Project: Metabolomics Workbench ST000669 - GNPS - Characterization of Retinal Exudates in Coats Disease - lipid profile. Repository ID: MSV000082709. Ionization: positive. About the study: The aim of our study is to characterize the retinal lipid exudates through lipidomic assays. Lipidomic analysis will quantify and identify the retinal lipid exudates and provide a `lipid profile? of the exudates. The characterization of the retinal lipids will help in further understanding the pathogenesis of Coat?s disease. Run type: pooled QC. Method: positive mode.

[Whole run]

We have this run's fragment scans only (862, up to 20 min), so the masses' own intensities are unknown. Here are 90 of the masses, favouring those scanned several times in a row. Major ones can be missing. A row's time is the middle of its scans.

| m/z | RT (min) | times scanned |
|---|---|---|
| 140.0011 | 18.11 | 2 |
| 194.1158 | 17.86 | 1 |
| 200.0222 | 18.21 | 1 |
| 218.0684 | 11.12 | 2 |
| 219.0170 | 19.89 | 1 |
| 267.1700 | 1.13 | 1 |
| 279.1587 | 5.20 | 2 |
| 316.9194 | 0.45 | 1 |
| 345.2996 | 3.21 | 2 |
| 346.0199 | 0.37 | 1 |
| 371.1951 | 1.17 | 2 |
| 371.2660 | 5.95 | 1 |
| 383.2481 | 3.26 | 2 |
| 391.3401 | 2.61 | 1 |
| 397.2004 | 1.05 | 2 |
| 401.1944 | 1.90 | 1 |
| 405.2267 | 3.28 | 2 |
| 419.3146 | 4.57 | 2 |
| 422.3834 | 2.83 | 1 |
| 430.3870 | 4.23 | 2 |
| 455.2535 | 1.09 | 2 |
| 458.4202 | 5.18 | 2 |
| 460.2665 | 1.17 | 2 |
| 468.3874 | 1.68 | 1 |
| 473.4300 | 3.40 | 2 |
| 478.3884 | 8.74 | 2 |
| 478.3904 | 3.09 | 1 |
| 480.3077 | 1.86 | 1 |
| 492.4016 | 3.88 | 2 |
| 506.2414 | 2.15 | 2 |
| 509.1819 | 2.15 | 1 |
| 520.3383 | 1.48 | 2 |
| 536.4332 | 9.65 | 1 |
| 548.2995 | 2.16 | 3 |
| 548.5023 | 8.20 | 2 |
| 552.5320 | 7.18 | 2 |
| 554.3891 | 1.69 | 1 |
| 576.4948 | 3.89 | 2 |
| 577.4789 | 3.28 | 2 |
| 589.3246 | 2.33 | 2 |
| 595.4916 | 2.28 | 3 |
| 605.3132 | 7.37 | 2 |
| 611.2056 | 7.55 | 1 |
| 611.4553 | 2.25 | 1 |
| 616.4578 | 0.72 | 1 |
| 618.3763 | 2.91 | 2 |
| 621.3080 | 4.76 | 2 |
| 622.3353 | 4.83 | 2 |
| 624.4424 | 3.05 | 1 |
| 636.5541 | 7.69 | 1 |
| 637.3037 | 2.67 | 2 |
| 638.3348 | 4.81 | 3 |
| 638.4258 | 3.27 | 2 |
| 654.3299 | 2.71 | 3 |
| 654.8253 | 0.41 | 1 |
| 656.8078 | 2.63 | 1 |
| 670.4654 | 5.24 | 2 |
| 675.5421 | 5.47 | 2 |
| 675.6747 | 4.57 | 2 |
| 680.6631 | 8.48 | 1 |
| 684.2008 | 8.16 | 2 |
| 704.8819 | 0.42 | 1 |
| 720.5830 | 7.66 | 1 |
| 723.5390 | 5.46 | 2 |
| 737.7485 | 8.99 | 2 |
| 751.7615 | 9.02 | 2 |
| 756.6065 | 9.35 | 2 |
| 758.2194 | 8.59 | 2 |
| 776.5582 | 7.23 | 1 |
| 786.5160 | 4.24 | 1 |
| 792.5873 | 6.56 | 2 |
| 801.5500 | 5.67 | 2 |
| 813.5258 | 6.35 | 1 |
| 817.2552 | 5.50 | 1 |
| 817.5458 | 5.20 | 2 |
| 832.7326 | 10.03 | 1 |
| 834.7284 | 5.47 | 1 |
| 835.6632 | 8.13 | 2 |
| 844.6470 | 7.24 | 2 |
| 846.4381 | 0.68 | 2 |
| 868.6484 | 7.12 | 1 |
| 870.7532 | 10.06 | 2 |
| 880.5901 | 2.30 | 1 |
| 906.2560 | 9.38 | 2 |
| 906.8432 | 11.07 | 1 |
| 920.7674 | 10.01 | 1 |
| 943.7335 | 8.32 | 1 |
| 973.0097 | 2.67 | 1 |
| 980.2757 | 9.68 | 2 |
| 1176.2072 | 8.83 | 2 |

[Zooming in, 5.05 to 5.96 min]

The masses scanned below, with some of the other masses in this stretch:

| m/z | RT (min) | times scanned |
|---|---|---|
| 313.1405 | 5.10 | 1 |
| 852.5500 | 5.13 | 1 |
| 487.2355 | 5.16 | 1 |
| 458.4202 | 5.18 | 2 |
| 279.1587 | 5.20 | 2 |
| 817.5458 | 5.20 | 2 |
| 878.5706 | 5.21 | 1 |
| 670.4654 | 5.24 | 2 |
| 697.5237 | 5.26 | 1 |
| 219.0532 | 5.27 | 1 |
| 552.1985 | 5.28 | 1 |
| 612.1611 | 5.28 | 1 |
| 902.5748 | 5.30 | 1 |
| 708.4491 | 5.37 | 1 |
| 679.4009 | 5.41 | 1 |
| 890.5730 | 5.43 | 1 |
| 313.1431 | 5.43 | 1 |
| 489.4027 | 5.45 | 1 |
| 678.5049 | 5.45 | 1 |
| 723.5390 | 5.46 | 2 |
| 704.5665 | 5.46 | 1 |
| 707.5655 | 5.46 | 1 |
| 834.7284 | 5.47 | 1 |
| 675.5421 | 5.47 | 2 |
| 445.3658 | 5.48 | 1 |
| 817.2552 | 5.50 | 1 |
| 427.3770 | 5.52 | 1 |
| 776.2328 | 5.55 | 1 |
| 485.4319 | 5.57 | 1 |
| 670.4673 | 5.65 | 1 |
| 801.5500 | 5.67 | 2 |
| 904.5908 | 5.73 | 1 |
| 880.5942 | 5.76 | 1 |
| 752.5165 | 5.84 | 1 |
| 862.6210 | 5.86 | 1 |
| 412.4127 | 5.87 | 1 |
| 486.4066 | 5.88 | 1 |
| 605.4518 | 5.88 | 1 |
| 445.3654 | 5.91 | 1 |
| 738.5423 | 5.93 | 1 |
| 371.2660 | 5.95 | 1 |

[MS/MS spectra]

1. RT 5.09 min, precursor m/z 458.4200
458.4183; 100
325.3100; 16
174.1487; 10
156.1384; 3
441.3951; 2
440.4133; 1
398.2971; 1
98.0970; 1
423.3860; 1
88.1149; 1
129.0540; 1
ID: Ion formula C27H56NO4+; adduct and structure open. Likely class: Fatty Acyls.
Peak formulas, by exact mass:
- m/z 458.4183 C27H56NO4+ (precursor)
- m/z 441.3951 C27H53O4+ (NH3 lost)
- m/z 325.3100 C21H41O2+ (C6H15NO2 lost)
- m/z 174.1487 C9H20NO2+
- m/z 156.1384 C9H18NO+
- m/z 98.0970 C6H12N+

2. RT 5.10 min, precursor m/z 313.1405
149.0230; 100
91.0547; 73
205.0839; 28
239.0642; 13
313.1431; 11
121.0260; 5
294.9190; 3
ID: [M+H]+ of C19H20O4; probably Benzyl butyl phthalate, CCCCOC(=O)c1ccccc1C(=O)OCc1ccccc1 or a near isomer.
Peak formulas, by exact mass:
- m/z 313.1431 C19H21O4+ (precursor)
- m/z 149.0230 C8H5O3+ (C11H16O lost)
- m/z 91.0547 C7H7+
Structure candidates for C19H20O4 [M+H]+, most likely first:
- Benzyl butyl phthalate, CCCCOC(=O)c1ccccc1C(=O)OCc1ccccc1 (0.45)
- other (0.55)

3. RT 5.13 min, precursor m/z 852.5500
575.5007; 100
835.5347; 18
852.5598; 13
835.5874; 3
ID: Ion C43H83NO13P+, likely [M+NH4]+ of C43H79O13P; structure open. Likely class: Glycerophospholipids.
Peak formulas, by exact mass:
- m/z 852.5598 C43H83NO13P+ (precursor)
- m/z 835.5347 C43H80O13P+ (NH3 lost)
- m/z 575.5007 C37H67O4+

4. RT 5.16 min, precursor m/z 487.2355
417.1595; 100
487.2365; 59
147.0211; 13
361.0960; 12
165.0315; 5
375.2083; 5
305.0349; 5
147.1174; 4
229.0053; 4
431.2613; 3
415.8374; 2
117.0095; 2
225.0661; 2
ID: Ion C24H41O6P2+, likely [M+H]+ of C24H40O6P2; structure open.
Peak formulas, by exact mass:
- m/z 487.2365 C24H41O6P2+ (precursor)
- m/z 417.1595 C19H31O6P2+ (C5H10 lost)
- m/z 375.2083 C22H32O3P+
- m/z 361.0960 C15H23O6P2+ (C9H18 lost)
- m/z 305.0349 C11H15O6P2+ (C13H26 lost)
- m/z 147.1174 C11H15+
- m/z 147.0211 C5H8O3P+
Structure candidates for C24H40O6P2 [M+H]+, most likely first:
- CC(C)(C)COP1OCC2(CO1)COP(Oc1ccc(C(C)(C)C)cc1C(C)(C)C)OC2 (in silico) (0.20)
- other (0.80)

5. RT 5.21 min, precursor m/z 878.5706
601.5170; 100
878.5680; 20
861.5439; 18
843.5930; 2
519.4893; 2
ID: phosphatidylinositol; PI 36:3; C45H81O13P; [M+NH4]+.
Peak formulas, by exact mass:
- m/z 878.5680 C45H85NO13P+ (precursor)
- m/z 861.5439 C45H82O13P+ (NH3 lost)
- m/z 601.5170 C39H69O4+

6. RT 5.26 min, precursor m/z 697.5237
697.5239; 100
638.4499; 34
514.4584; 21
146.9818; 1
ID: Lipid SM 32:1;O2 (C37H75N2O6P, [M+Na]+); chains and positions are not fixed.
Peak formulas, by exact mass:
- m/z 697.5239 C37H75N2NaO6P+ (precursor)
- m/z 638.4499 C34H66NNaO6P+ (C3H9N lost)

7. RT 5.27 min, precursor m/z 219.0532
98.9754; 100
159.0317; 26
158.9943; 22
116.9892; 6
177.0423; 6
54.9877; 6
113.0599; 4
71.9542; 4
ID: Reads as metal adduct ion.

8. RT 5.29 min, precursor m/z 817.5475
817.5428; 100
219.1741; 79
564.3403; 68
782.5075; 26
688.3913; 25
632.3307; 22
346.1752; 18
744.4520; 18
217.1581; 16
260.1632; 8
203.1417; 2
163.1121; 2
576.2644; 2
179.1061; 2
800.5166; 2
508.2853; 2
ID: Ion C48H73N4O7+, likely [M+NH4]+ of C48H69N3O7; structure open. Likely class: Benzene and substituted derivatives.
Peak formulas, by exact mass:
- m/z 817.5428 C48H73N4O7+ (precursor)
- m/z 782.5075 C48H68N3O6+ (H2O + NH3 lost)
- m/z 744.4520 C44H62N3O7+ (C4H11N lost)
- m/z 688.3913 C40H54N3O7+ (C8H19N lost)
- m/z 632.3307 C36H46N3O7+ (C12H27N lost)
- m/z 564.3403 C33H46N3O5+
- m/z 346.1752 C18H24N3O4+
- m/z 260.1632 C16H22NO2+
- m/z 219.1741 C15H23O+
- m/z 217.1581 C15H21O+
Structure candidates for C48H69N3O7 [M+NH4]+, most likely first:
- CC(C)(C)c1cc(Cn2c(=O)n(Cc3cc(C(C)(C)C)c(O)c(C(C)(C)C)c3)c(=O)n(C(O)c3cc(C(C)(C)C)c(O)c(C(C)(C)C)c3)c2=O)cc(C(C)(C)C)c1O (in silico) (0.12)
- CC(C)(C)c1cc(Cn2c(=O)n(Cc3cc(C(C)(C)C)c(O)c(C(C)(C)C)c3)c(=O)n(Cc3cc(C(C)(C)C)c(O)c(C(C)(C)CO)c3)c2=O)cc(C(C)(C)C)c1O (in silico) (0.04)
- other (0.84)

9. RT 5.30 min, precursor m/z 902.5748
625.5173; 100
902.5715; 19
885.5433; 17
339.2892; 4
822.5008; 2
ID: Ion C47H85NO13P+, likely [M+NH4]+ of C47H81O13P; structure open. Likely class: Glycerophospholipids.
Peak formulas, by exact mass:
- m/z 902.5715 C47H85NO13P+ (precursor)
- m/z 885.5433 C47H82O13P+ (NH3 lost)

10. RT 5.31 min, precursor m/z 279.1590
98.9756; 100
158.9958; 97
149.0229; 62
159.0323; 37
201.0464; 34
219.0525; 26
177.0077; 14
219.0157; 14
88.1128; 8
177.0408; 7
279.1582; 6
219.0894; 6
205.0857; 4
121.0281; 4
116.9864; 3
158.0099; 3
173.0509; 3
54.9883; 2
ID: Reads as calcium adduct ion (CaC10H27N2O4+).

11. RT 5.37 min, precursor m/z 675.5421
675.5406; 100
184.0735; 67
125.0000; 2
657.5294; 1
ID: Ion C37H76N2O6P+, likely [M+H]+ of C37H75N2O6P; structure open. Likely class: Sphingolipids.
Peak formulas, by exact mass:
- m/z 675.5406 C37H76N2O6P+ (precursor)
- m/z 184.0735 C5H15NO4P+

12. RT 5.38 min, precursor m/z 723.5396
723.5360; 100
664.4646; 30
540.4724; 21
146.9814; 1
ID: Tentatively the lipid SM 34:2;O2 (C39H77N2O6P, [M+Na]+).
Peak formulas, by exact mass:
- m/z 723.5360 C39H77N2NaO6P+ (precursor)
- m/z 664.4646 C36H68NNaO6P+ (C3H9N lost)

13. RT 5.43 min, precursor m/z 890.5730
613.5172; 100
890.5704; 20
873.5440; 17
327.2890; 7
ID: Ion C46H85NO13P+, likely [M+NH4]+ of C46H81O13P; structure open.
Peak formulas, by exact mass:
- m/z 890.5704 C46H85NO13P+ (precursor)
- m/z 873.5440 C46H82O13P+ (NH3 lost)
- m/z 613.5172 C40H69O4+
- m/z 327.2890 C20H39O3+

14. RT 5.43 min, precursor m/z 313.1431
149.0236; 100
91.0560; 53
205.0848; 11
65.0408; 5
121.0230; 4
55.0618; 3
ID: [M+H]+ of C19H20O4; probably Benzyl butyl phthalate, CCCCOC(=O)c1ccccc1C(=O)OCc1ccccc1 or a near isomer. Likely class: Benzene and substituted derivatives.
Peak formulas, by exact mass:
- m/z 205.0848 C12H13O3+ (C7H8O lost)
- m/z 149.0236 C8H5O3+ (C11H16O lost)
Structure candidates for C19H20O4 [M+H]+, most likely first:
- Benzyl butyl phthalate, CCCCOC(=O)c1ccccc1C(=O)OCc1ccccc1 (0.45)
- other (0.55)

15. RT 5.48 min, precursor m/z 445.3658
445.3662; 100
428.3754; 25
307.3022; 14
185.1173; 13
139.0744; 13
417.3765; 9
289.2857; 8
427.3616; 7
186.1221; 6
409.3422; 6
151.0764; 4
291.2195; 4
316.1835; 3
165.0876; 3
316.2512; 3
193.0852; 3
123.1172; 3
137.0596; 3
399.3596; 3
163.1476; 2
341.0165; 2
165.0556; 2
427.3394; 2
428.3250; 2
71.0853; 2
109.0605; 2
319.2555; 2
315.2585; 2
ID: Tentative composition C29H49O3+. This spectrum alone may not be enough to confirm it.

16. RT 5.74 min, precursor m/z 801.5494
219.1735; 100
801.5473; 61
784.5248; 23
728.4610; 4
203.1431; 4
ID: Tentatively Irganox 3114, CC(C)(C)c1cc(Cn2c(=O)n(Cc3cc(C(C)(C)C)c(O)c(C(C)(C)C)c3)c(=O)n(Cc3cc(C(C)(C)C)c(O)c(C(C)(C)C)c3)c2=O)cc(C(C)(C)C)c1O (C48H69N3O6, [M+NH4]+). Likely class: Benzene and substituted derivatives.
Peak formulas, by exact mass:
- m/z 801.5473 C48H73N4O6+ (precursor)
- m/z 784.5248 C48H70N3O6+ (NH3 lost)
- m/z 728.4610 C44H62N3O6+ (C4H11N lost)
- m/z 219.1735 C15H23O+
- m/z 203.1431 C14H19O+
Structure candidates for C48H69N3O6 [M+NH4]+, most likely first:
- Irganox 3114, CC(C)(C)c1cc(Cn2c(=O)n(Cc3cc(C(C)(C)C)c(O)c(C(C)(C)C)c3)c(=O)n(Cc3cc(C(C)(C)C)c(O)c(C(C)(C)C)c3)c2=O)cc(C(C)(C)C)c1O (0.66)
- other (0.34)

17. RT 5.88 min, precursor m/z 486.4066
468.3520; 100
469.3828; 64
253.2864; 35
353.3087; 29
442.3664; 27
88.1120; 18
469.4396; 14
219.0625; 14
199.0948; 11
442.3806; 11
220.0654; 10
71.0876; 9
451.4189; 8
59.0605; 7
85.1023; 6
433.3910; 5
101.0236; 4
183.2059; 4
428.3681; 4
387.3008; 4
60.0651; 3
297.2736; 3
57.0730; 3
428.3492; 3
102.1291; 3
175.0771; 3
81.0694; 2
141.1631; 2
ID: Losses from the precursor: NH3 to 469.3828. Fragments with one fitting formula: 88.1120 C5H14N+, 59.0605 C2H7N2+.

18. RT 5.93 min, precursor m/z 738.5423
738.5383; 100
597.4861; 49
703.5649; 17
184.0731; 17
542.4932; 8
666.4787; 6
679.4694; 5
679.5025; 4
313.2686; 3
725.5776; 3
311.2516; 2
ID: Tentative composition C42H77NO7P+. This spectrum alone may not be enough to confirm it.
Peak formulas, by exact mass:
- m/z 738.5383 C42H77NO7P+ (precursor)
- m/z 679.5025 C40H72O6P+ (C2H5NO lost)
- m/z 679.4694 C39H68O7P+ (C3H9N lost)
- m/z 666.4787 C42H67O4P+•
- m/z 542.4932 C36H64NO2+ (C6H13O5P lost)
- m/z 184.0731 C5H15NO4P+

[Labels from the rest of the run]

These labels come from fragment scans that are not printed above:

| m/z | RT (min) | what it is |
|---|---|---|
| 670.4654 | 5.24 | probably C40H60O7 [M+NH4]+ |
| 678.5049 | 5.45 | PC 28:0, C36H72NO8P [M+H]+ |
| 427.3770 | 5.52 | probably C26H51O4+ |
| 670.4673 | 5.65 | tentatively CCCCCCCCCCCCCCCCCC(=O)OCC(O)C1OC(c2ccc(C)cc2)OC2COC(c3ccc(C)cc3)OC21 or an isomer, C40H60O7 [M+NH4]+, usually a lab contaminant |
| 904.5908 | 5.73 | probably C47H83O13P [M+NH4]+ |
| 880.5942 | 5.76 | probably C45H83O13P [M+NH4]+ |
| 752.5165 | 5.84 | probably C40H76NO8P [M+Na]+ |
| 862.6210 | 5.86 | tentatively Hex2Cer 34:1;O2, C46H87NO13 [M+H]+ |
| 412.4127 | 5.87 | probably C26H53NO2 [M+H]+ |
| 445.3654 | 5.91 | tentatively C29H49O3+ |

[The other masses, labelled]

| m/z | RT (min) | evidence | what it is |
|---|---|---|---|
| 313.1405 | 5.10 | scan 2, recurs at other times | likely Benzyl butyl phthalate or an isomer, C19H20O4 [M+H]+, usually a lab contaminant (perhaps background, or a peak's tail) |
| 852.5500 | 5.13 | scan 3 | probably C43H79O13P [M+NH4]+ |
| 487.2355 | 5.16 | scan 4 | probably C24H40O6P2 [M+H]+ |
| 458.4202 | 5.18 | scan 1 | C27H56NO4+ |
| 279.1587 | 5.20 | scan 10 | probably a calcium adduct ion |
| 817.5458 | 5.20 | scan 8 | probably C48H69N3O7 [M+NH4]+ |
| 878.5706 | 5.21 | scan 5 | PI 36:3, C45H81O13P [M+NH4]+ |
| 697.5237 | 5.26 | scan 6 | SM 32:1;O2, C37H75N2O6P [M+Na]+ |
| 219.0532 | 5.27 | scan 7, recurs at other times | probably a metal adduct ion (perhaps background, or a peak's tail) |
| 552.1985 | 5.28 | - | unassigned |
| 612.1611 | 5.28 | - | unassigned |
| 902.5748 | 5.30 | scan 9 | probably C47H81O13P [M+NH4]+ |
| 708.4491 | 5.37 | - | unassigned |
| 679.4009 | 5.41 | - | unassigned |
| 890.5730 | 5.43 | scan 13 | probably C46H81O13P [M+NH4]+ |
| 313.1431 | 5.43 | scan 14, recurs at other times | likely Benzyl butyl phthalate or an isomer, C19H20O4 [M+H]+, usually a lab contaminant (perhaps background, or a peak's tail) |
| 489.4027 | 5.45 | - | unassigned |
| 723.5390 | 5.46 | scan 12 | tentatively SM 34:2;O2, C39H77N2O6P [M+Na]+ |
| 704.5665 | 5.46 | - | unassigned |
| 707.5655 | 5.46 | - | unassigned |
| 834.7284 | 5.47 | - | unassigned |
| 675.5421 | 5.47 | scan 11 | probably C37H75N2O6P [M+H]+ |
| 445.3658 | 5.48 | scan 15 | tentatively C29H49O3+ |
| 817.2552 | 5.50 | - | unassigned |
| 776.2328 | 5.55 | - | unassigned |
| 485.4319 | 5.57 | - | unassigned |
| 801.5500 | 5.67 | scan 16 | tentatively Irganox 3114, C48H69N3O6 [M+NH4]+, usually a lab contaminant |
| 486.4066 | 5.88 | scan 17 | unassigned |
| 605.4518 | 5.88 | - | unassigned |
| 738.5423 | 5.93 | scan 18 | tentatively C42H77NO7P+ |
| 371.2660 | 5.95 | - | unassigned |